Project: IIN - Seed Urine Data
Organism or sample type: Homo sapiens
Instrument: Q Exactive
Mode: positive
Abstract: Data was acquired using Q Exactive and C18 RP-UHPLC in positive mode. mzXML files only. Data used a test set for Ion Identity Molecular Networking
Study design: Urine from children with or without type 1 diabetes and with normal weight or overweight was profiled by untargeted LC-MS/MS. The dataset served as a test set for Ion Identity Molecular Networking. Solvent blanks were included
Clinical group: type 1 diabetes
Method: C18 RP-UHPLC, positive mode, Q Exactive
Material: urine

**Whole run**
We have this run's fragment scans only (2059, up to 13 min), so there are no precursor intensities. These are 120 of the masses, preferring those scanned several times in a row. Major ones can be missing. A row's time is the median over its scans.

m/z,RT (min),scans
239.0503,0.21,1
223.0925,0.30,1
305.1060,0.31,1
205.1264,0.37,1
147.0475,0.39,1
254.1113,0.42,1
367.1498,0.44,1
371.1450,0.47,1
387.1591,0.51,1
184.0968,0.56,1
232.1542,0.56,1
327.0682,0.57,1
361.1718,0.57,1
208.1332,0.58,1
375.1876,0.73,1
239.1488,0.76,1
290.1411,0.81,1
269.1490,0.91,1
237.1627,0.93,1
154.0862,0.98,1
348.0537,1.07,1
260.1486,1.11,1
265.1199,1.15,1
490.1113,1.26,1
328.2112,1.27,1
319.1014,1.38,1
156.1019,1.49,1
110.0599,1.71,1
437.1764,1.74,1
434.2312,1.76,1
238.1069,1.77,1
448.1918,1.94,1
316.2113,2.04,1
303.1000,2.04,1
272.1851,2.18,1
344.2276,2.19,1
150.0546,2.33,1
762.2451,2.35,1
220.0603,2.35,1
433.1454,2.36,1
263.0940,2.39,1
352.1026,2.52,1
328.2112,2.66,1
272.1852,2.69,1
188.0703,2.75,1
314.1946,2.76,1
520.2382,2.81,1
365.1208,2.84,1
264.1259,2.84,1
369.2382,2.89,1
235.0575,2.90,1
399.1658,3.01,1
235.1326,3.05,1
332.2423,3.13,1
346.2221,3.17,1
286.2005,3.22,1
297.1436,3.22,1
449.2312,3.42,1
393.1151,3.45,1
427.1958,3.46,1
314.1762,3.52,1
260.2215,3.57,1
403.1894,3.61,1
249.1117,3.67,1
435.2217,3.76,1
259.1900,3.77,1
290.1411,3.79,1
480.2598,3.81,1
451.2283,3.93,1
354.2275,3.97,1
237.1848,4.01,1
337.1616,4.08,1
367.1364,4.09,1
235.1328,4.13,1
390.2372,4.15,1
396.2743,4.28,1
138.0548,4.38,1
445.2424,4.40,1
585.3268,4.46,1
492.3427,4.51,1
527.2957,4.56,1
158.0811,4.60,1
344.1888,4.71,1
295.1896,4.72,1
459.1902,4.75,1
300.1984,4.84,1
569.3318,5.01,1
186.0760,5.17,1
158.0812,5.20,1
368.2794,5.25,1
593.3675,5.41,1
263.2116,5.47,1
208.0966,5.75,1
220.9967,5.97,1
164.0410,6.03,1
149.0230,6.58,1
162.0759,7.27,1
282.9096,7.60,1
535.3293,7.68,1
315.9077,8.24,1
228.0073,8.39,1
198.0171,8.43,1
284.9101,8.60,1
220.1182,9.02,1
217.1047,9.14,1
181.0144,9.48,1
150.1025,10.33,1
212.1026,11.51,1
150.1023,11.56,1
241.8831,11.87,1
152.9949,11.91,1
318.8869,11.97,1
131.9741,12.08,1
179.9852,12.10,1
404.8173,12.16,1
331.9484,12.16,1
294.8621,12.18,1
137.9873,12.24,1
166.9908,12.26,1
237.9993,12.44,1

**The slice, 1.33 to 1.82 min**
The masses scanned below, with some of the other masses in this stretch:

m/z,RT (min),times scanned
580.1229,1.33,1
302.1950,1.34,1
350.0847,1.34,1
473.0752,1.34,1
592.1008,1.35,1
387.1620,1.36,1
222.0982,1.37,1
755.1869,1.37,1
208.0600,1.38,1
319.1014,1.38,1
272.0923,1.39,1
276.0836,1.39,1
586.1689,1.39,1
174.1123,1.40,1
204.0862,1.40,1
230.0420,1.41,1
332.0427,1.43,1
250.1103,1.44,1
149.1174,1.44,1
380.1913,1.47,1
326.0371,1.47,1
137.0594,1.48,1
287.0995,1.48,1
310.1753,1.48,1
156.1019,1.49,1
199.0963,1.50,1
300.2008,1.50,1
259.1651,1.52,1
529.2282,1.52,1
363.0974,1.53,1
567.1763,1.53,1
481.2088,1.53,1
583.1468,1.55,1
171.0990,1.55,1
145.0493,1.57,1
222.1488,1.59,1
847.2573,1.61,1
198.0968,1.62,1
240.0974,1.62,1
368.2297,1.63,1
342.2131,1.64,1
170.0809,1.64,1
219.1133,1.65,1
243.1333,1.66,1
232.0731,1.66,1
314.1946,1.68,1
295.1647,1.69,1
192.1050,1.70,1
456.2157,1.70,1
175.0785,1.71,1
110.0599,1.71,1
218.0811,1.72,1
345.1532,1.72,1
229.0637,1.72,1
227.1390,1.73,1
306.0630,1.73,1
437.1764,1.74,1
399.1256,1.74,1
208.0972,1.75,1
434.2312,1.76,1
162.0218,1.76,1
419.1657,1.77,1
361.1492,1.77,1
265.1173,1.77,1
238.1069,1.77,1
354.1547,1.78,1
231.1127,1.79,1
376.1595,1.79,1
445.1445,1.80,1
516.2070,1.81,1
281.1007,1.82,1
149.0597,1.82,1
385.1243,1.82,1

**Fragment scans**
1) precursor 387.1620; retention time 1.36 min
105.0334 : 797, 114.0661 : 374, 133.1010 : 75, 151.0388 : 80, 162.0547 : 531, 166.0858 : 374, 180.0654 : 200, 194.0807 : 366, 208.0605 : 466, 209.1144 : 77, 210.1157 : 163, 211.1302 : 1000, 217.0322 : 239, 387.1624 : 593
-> The ion is C16H28NaO9+. A better scan would help confirm this.

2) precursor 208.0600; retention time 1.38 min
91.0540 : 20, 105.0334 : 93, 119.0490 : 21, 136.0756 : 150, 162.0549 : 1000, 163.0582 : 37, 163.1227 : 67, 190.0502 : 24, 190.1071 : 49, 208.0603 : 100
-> The ion is C10H10NO4+. Estimated probability 0.99.
Peak formulas, by exact mass:
- 105.0334 C7H5O+
- 136.0756 C8H10NO+ (loss of C2O3)
- 162.0549 C9H8NO2+ (loss of CH2O2)
- 208.0603 precursor

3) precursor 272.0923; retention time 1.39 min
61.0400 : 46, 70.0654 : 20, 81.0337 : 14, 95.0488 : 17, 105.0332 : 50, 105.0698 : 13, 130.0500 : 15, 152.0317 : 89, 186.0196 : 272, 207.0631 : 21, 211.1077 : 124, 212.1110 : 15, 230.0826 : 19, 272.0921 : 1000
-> Ion C10H19NNaO4S+, likely [M+Na]+ of C10H19NO4S; structure open. Estimated probability 0.91.
Peak formulas, by exact mass:
- 70.0654 C4H8N+
- 81.0337 C5H5O+
- 95.0488 C6H7O+
- 105.0332 C7H5O+
- 105.0698 C8H9+
- 130.0500 C5H8NO3+
- 152.0317 C5H7NNaO3+
- 186.0196 C5H9NNaO3S+ (loss of C5H10O)
- 230.0826 C8H17NNaO3S+ (loss of C2H2O)
- 272.0921 precursor
Candidates for C10H19NO4S [M+Na]+, with the chance of each:
- 0.38 N-acetylfelinine*, CC(=O)NC(CSC(C)(C)CCO)C(=O)O
- 0.62 other

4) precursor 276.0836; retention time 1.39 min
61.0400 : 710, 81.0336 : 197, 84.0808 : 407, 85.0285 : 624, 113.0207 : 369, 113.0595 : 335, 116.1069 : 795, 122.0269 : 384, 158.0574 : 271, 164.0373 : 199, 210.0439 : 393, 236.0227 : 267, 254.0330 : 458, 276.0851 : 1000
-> Ion formula probably C12H15NNaO5+. This ion alone may not settle the call.

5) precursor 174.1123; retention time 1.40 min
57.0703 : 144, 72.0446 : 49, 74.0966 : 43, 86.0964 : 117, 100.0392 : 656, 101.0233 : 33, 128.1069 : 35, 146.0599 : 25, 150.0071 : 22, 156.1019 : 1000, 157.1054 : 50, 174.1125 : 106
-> Ion C8H16NO3+, likely [M+H]+ of C8H15NO3; structure open. Estimated probability 0.99.
Peak formulas, by exact mass:
- 57.0703 C4H9+
- 72.0446 C3H6NO+
- 74.0966 C4H12N+
- 86.0964 C5H12N+ (loss of C3H4O3)
- 100.0392 C4H6NO2+ (loss of C4H10O)
- 156.1019 C8H14NO2+ (loss of H2O)
- 174.1125 precursor
Candidates for C8H15NO3 [M+H]+, with the chance of each:
- 0.10 4-(butylamino)-4-oxobutanoic acid, CCCCNC(=O)CCC(=O)O
- 0.90 other

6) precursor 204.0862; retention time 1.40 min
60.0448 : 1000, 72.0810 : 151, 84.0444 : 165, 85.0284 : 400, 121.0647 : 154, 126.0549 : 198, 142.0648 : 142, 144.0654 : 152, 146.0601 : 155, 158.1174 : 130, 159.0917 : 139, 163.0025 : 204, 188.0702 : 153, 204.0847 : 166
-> The ion is C8H14NO5+. Estimated probability 0.97.
Peak formulas, by exact mass:
- 60.0448 C2H6NO+
- 72.0810 C4H10N+
- 84.0444 C4H6NO+
- 85.0284 C4H5O2+
- 126.0549 C6H8NO2+ (loss of C2H6O3)
- 144.0654 C6H10NO3+ (loss of C2H4O2)
- 204.0847 precursor
Candidates, with the chance of each:
- 0.15 CC1=NC2C(O1)OC(CO)C(O)C2O as [M+H]+
- 0.05 N-Acetyl-glucopyranosylamine, CC(=O)NC1OC(CO)C(O)C(O)C1O as [M+H-H2O]+
- 0.80 other

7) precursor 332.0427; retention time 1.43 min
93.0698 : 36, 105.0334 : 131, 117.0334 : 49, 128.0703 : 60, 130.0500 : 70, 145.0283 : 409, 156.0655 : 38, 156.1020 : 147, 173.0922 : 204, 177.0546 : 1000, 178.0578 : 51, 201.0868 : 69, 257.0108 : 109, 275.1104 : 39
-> Neutral losses: C2H5NO2 to 257.0108. Fragments with one fitting formula: 130.0500 C5H8NO3+. Formula candidates: C12H14NO8S+ 0.22. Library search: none.

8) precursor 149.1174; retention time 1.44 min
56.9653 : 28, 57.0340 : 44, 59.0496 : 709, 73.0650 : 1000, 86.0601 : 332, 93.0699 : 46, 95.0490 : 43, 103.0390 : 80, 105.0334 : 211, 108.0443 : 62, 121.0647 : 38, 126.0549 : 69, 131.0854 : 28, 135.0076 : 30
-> Ion C7H17O3+, likely [M+H]+ of C7H16O3; structure open. Estimated probability 0.98.
Peak formulas, by exact mass:
- 57.0340 C3H5O+
- 59.0496 C3H7O+ (loss of C4H10O2)
- 73.0650 C4H9O+ (loss of C3H8O2)

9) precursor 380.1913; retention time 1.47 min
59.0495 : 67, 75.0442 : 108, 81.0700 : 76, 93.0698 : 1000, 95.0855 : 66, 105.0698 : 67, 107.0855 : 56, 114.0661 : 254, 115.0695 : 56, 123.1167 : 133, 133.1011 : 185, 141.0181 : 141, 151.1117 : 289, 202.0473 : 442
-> Ion C16H30NO9+, likely [M+NH4]+ of C16H26O9; structure open. Estimated probability 0.96.
Peak formulas, by exact mass:
- 59.0495 C3H7O+
- 75.0442 C3H7O2+
- 81.0700 C6H9+
- 93.0698 C7H9+
- 95.0855 C7H11+
- 105.0698 C8H9+
- 107.0855 C8H11+
- 123.1167 C9H15+
- 133.1011 C10H13+
- 141.0181 C6H5O4+
- 151.1117 C10H15O+
- 202.0473 C8H10O6+•

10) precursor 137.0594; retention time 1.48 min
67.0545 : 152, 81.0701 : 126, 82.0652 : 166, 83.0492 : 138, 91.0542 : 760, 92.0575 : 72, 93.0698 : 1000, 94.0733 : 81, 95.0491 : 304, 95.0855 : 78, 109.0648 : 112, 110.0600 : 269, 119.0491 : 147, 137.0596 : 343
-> The ion is C8H9O2+. Estimated probability 1.00.
Peak formulas, by exact mass:
- 67.0545 C5H7+ (loss of C3H2O2)
- 81.0701 C6H9+ (loss of C2O2)
- 83.0492 C5H7O+ (loss of C3H2O)
- 91.0542 C7H7+ (loss of CH2O2)
- 93.0698 C7H9+ (loss of CO2)
- 95.0491 C6H7O+ (loss of C2H2O)
- 109.0648 C7H9O+ (loss of CO)
- 119.0491 C8H7O+ (loss of H2O)
- 137.0596 precursor

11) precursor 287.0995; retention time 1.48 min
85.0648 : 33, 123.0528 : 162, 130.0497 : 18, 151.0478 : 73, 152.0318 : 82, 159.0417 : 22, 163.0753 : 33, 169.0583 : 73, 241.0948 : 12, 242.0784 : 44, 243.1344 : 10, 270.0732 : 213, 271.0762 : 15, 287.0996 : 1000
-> Tentative: Phenylacetylglutamine (C13H16N2O4, [M+Na]+), NC(=O)CCC(NC(=O)Cc1ccccc1)C(=O)O, or a close isomer.
Peak formulas, by exact mass:
- 123.0528 C4H8N2NaO+
- 151.0478 C5H8N2NaO2+
- 152.0318 C5H7NNaO3+
- 169.0583 C5H10N2NaO3+
- 270.0732 C13H13NNaO4+ (loss of NH3)
- 287.0996 precursor

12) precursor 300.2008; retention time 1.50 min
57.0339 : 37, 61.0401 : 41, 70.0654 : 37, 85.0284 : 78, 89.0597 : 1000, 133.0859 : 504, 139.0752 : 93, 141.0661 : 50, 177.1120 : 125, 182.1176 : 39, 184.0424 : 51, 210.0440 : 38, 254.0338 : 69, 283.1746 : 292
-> [M+NH4]+ of C12H26O7, probably Hexaethylene glycol, OCCOCCOCCOCCOCCOCCO. Estimated probability 0.74.
Peak formulas, by exact mass:
- 85.0284 C4H5O2+
- 89.0597 C4H9O2+ from *CCOCCO
- 133.0859 C6H13O3+ from *CCOCCOCCO
- 139.0752 C8H11O2+
- 283.1746 C12H27O7+ (loss of NH3)
Candidates for C12H26O7 [M+NH4]+, with the chance of each:
- 0.74 Hexaethylene glycol, OCCOCCOCCOCCOCCOCCO
- 0.26 other

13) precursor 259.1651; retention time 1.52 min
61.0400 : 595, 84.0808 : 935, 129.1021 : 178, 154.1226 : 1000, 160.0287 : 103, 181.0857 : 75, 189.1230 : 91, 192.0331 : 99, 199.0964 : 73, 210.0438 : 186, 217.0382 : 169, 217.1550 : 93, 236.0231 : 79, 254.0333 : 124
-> Ion C12H23N2O4+, likely [M+H]+ of C12H22N2O4; structure open. Estimated probability 0.98.
Peak formulas, by exact mass:
- 84.0808 C5H10N+
- 129.1021 C6H13N2O+
- 154.1226 C9H16NO+
- 181.0857 C10H13O3+
- 189.1230 C8H17N2O3+ (loss of C4H6O)
- 199.0964 C10H15O4+ (loss of C2H8N2)
- 217.1550 C10H21N2O3+ (loss of C2H2O)
Candidates for C12H22N2O4 [M+H]+, with the chance of each:
- 0.12 CCCC(=O)NCCCCC(NC(C)=O)C(=O)O (in silico)
- 0.88 other

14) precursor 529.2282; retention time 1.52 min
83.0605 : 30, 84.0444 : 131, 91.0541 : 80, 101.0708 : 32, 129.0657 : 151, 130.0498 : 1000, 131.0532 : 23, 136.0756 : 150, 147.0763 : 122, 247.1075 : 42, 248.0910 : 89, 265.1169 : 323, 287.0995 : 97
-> Comes out with scan 11, and together they fit one molecule, C13H16N2O4, as [M+Na]+ there and [2M+H]+ here. That would make the ion C26H33N4O8+.
Peak formulas, by exact mass:
- 84.0444 C4H6NO+
- 91.0541 C7H7+
- 129.0657 C5H9N2O2+
- 130.0498 C5H8NO3+
- 136.0756 C8H10NO+
- 147.0763 C5H11N2O3+
- 247.1075 C13H15N2O3+
- 248.0910 C13H14NO4+
- 265.1169 C13H17N2O4+

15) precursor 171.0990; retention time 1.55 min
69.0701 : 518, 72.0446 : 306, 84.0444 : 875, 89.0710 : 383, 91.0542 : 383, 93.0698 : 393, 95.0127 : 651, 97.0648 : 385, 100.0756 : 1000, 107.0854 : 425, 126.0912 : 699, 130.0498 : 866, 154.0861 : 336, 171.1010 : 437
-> Fragments with one fitting formula: 126.0912 C7H12NO+, 100.0756 C5H10NO+, 97.0648 C6H9O+. Formula: undetermined. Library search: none.

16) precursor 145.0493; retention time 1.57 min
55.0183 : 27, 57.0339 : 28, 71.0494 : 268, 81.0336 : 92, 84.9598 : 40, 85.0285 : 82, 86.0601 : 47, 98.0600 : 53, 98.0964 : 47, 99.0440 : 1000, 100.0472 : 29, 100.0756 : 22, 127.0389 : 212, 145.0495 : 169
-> The ion is C6H9O4+. Estimated probability 1.00.
Peak formulas, by exact mass:
- 71.0494 C4H7O+ (loss of C2H2O3)
- 81.0336 C5H5O+ (loss of CH2O2 + H2O)
- 85.0285 C4H5O2+ (loss of C2H4O2)
- 99.0440 C5H7O2+ (loss of CH2O2)
- 127.0389 C6H7O3+ (loss of H2O)
- 145.0495 precursor

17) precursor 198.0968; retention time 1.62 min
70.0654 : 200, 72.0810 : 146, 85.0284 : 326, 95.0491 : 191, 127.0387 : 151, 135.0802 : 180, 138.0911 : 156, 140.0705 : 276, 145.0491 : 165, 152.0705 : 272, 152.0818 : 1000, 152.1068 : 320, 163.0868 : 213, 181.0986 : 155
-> The ion is C6H16NO6+. A better scan would help confirm this. Much of the strong signal is not assigned to this ion.

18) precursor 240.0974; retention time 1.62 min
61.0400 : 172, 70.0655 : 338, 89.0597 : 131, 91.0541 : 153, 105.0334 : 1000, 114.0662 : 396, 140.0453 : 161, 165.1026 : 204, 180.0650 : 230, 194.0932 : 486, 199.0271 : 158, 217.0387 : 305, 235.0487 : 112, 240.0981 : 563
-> The ion is C10H14N3O4+. Estimated probability 0.99.
Peak formulas, by exact mass:
- 70.0655 C4H8N+
- 89.0597 C4H9O2+
- 91.0541 C7H7+
- 105.0334 C7H5O+
- 114.0662 C4H8N3O+
- 140.0453 C5H6N3O2+
- 165.1026 C9H13N2O+ (loss of CHNO3)
- 180.0650 C9H10NO3+ (loss of CH4N2O)
- 194.0932 C9H12N3O2+ (loss of CH2O2)
- 240.0981 precursor

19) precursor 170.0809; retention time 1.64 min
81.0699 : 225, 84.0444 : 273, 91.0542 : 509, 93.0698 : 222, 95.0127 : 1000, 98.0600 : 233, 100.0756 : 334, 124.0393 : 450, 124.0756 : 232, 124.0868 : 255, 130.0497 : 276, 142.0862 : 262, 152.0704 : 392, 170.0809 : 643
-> The ion is C8H12NO3+. Estimated probability 1.00.
Peak formulas, by exact mass:
- 81.0699 C6H9+ (loss of C2H3NO3)
- 84.0444 C4H6NO+ (loss of C4H6O2)
- 91.0542 C7H7+ (loss of CH5NO3)
- 93.0698 C7H9+ (loss of CH3NO3)
- 95.0127 C5H3O2+ (loss of C3H9NO)
- 98.0600 C5H8NO+ (loss of C3H4O2)
- 100.0756 C5H10NO+ (loss of C3H2O2)
- 124.0393 C6H6NO2+ (loss of C2H6O)
- 124.0756 C7H10NO+ (loss of CH2O2)
- 130.0497 C5H8NO3+ (loss of C3H4)
- 142.0862 C7H12NO2+ (loss of CO)
- 152.0704 C8H10NO2+ (loss of H2O)
- 170.0809 precursor

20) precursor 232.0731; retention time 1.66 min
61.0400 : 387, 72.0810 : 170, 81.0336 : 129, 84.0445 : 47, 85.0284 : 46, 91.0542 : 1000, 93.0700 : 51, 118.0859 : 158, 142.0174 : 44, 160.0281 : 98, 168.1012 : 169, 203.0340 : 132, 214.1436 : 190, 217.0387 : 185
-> Ion formula probably C11H15KNO2+. This ion alone may not settle the call. Estimated probability 0.58.
Peak formulas, by exact mass:
- 72.0810 C4H10N+
- 81.0336 C5H5O+
- 84.0445 C4H6NO+
- 85.0284 C4H5O2+
- 91.0542 C7H7+
- 93.0700 C7H9+
- 118.0859 C5H12NO2+
- 168.1012 C9H14NO2+ (loss of C2HK)
- 203.0340 C9H10KNO2+•

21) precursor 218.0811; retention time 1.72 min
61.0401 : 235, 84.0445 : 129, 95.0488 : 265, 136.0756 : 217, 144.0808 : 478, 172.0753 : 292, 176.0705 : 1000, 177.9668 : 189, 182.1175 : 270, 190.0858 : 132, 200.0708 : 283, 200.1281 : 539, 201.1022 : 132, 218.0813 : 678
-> The ion is C12H12NO3+. Estimated probability 0.97.
Peak formulas, by exact mass:
- 84.0445 C4H6NO+
- 95.0488 C6H7O+
- 136.0756 C8H10NO+ (loss of C4H2O2)
- 144.0808 C10H10N+ (loss of C2H2O3)
- 172.0753 C11H10NO+ (loss of CH2O2)
- 176.0705 C10H10NO2+ (loss of C2H2O)
- 190.0858 C11H12NO2+ (loss of CO)
- 200.0708 C12H10NO2+ (loss of H2O)
- 218.0813 precursor

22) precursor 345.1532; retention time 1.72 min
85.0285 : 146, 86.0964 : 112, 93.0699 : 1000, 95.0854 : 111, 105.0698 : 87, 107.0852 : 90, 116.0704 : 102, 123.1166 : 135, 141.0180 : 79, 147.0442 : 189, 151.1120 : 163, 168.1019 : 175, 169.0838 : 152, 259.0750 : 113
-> Fragments with one fitting formula: 151.1120 C10H15O+, 123.1166 C9H15+, 116.0704 C5H10NO2+, 107.0852 C8H11+, 105.0698 C8H9+, 95.0854 C7H11+, 93.0699 C7H9+, 86.0964 C5H12N+, 85.0285 C4H5O2+. Formula: undetermined. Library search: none.

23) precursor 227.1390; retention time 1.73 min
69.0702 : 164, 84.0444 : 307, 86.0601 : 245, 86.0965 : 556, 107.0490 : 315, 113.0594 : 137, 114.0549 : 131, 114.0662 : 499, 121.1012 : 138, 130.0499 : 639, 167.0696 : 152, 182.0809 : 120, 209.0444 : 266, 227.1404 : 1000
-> Ion formula probably C11H19N2O3+. Estimated probability 0.83.
Peak formulas, by exact mass:
- 69.0702 C5H9+
- 84.0444 C4H6NO+
- 86.0601 C4H8NO+
- 86.0965 C5H12N+
- 107.0490 C7H7O+
- 113.0594 C6H9O2+
- 114.0549 C5H8NO2+
- 121.1012 C9H13+
- 130.0499 C5H8NO3+ (loss of C6H11N)
- 167.0696 C9H11O3+ (loss of C2H8N2)
- 182.0809 C9H12NO3+ (loss of C2H7N)
- 227.1404 precursor

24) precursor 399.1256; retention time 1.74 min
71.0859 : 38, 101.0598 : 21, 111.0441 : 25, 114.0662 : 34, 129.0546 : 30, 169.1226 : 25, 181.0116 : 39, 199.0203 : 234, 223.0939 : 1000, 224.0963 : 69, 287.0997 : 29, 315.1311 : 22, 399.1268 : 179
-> Ion C16H24NaO10+, likely [M+Na]+ of C16H24O10; structure open. Estimated probability 0.94.
Peak formulas, by exact mass:
- 199.0203 C6H8NaO6+
- 223.0939 C10H16NaO4+
- 399.1268 precursor

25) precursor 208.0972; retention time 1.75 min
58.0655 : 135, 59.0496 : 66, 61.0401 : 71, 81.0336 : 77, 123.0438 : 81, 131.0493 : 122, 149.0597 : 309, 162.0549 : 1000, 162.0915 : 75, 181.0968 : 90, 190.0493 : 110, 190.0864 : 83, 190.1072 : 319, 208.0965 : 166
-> The ion is C11H14NO3+. Estimated probability 1.00.
Peak formulas, by exact mass:
- 58.0655 C3H8N+
- 59.0496 C3H7O+
- 81.0336 C5H5O+
- 123.0438 C7H7O2+ (loss of C4H7NO)
- 131.0493 C9H7O+ (loss of C2H7NO2)
- 149.0597 C9H9O2+ (loss of C2H5NO)
- 162.0549 C9H8NO2+ (loss of C2H6O)
- 162.0915 C10H12NO+ (loss of CH2O2)
- 190.0864 C11H12NO2+ (loss of H2O)
- 208.0965 precursor
Candidates for C11H13NO3 [M+H]+, with the chance of each:
- 0.46 N-acetylphenylalanine, CC(=O)NC(Cc1ccccc1)C(=O)O
- 0.54 other

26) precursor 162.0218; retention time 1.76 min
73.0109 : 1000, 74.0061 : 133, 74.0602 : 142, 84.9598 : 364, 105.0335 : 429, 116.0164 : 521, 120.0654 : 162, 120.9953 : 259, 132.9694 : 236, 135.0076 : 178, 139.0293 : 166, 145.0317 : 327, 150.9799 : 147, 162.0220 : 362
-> The ion is C5H8NO3S+. May be an in-source fragment. Estimated probability 0.92.
Peak formulas, by exact mass:
- 73.0109 C3H5S+ (loss of C2H3NO3)
- 74.0061 C2H4NS+ (loss of C3H4O3)
- 74.0602 C3H8NO+ (loss of C2O2S)
- 116.0164 C4H6NOS+ (loss of CH2O2)
- 120.9953 C3H5O3S+ (loss of C2H3N)
- 162.0220 precursor

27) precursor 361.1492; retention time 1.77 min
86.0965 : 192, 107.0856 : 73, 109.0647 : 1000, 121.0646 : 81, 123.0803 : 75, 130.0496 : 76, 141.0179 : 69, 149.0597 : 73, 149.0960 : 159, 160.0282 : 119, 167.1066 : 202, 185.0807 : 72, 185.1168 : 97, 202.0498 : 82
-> Fragments with one fitting formula: 149.0960 C10H13O+, 130.0496 C5H8NO3+, 109.0647 C7H9O+, 107.0856 C8H11+, 86.0965 C5H12N+. Commonly read as 86.0965 (leucine or isoleucine immonium), though other structures fit. Formula: undetermined. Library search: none.

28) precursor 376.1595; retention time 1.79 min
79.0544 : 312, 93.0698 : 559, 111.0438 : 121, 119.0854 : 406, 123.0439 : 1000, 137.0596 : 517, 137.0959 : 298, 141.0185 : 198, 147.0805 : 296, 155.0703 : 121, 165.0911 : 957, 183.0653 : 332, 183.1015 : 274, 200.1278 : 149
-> Ion C16H26NO9+, likely [M+NH4]+ of C16H22O9; structure open. Estimated probability 0.97.
Peak formulas, by exact mass:
- 79.0544 C6H7+
- 93.0698 C7H9+
- 111.0438 C6H7O2+
- 119.0854 C9H11+
- 123.0439 C7H7O2+
- 137.0596 C8H9O2+
- 137.0959 C9H13O+
- 141.0185 C6H5O4+
- 147.0805 C10H11O+
- 155.0703 C8H11O3+
- 165.0911 C10H13O2+
- 183.0653 C9H11O4+
- 183.1015 C10H15O3+
- 200.1278 C10H18NO3+

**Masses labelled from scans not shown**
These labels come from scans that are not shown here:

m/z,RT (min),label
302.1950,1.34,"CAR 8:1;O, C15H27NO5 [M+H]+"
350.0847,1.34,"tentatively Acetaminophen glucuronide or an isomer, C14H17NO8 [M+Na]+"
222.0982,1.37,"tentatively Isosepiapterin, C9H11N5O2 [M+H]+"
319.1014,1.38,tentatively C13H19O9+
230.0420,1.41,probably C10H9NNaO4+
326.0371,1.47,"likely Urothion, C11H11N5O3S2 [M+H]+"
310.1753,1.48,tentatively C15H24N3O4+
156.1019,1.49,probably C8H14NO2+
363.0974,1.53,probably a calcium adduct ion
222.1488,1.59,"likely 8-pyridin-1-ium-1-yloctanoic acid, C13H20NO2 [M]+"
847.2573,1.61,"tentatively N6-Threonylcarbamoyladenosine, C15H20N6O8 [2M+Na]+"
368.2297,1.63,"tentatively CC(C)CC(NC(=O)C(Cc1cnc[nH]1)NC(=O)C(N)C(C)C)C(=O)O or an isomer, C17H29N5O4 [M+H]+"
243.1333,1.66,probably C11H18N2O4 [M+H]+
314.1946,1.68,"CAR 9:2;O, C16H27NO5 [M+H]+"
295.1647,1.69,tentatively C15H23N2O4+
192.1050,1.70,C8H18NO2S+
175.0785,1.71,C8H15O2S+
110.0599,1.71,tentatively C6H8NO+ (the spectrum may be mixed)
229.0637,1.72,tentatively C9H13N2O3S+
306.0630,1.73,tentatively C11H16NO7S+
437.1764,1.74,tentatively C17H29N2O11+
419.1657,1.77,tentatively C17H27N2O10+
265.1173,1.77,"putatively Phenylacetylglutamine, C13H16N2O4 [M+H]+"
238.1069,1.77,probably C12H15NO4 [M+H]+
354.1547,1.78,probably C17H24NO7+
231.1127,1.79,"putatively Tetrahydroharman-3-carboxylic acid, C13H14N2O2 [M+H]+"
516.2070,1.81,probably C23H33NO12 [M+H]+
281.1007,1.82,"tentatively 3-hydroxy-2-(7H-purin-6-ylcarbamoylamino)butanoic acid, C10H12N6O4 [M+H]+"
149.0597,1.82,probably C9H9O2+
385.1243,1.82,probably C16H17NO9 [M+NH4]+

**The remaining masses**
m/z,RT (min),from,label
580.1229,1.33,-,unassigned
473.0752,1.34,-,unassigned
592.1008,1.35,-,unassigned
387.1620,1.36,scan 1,probably C16H28NaO9+
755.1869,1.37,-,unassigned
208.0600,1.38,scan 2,C10H10NO4+
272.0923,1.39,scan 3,probably C10H19NO4S [M+Na]+
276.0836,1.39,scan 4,tentatively C12H15NNaO5+
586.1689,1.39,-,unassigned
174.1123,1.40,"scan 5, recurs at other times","probably C8H15NO3 [M+H]+ (perhaps background, or a peak's tail)"
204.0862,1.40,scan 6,C8H14NO5+
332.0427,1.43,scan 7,unassigned
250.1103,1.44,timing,probably [M+H]+ of the molecule that gives 272.0923 (C10H19NO4S)
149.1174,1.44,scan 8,probably C7H16O3 [M+H]+
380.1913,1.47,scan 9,probably C16H26O9 [M+NH4]+
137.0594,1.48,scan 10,C8H9O2+
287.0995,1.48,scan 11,"tentatively Phenylacetylglutamine or an isomer, C13H16N2O4 [M+Na]+"
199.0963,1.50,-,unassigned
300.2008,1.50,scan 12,"likely Hexaethylene glycol, C12H26O7 [M+NH4]+, usually a lab contaminant"
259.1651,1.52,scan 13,probably C12H22N2O4 [M+H]+
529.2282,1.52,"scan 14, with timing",probably [2M+H]+ of the molecule that gives 287.0995 (tentatively Phenylacetylglutamine or an isomer)
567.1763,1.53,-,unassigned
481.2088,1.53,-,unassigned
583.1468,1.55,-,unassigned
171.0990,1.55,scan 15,unassigned
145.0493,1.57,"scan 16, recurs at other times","C6H9O4+ (perhaps background, or a peak's tail)"
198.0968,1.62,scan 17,probably C6H16NO6+ (the spectrum may be mixed)
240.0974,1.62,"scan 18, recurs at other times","C10H14N3O4+ (perhaps background, or a peak's tail)"
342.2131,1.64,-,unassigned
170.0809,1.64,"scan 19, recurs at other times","C8H12NO3+ (perhaps background, or a peak's tail)"
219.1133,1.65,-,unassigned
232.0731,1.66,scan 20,tentatively C11H15KNO2+
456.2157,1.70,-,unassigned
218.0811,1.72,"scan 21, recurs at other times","C12H12NO3+ (perhaps background, or a peak's tail)"
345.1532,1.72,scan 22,unassigned
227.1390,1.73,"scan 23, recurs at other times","tentatively C11H19N2O3+ (perhaps background, or a peak's tail)"
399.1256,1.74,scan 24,probably C16H24O10 [M+Na]+
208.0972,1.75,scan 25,C11H14NO3+
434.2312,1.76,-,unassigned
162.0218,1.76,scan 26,probably C5H8NO3S+
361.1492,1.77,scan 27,unassigned
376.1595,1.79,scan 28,probably C16H22O9 [M+NH4]+
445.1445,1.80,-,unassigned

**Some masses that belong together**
- At 1.39 min, 2 masses probably come from one molecule, C10H19NO4S: 272.0923 [M+Na]+ and 250.1103 [M+H]+.
- At 1.48 min, 2 masses probably come from one molecule, tentatively Phenylacetylglutamine or an isomer (C13H16N2O4): 287.0995 [M+Na]+ and 529.2282 [2M+H]+.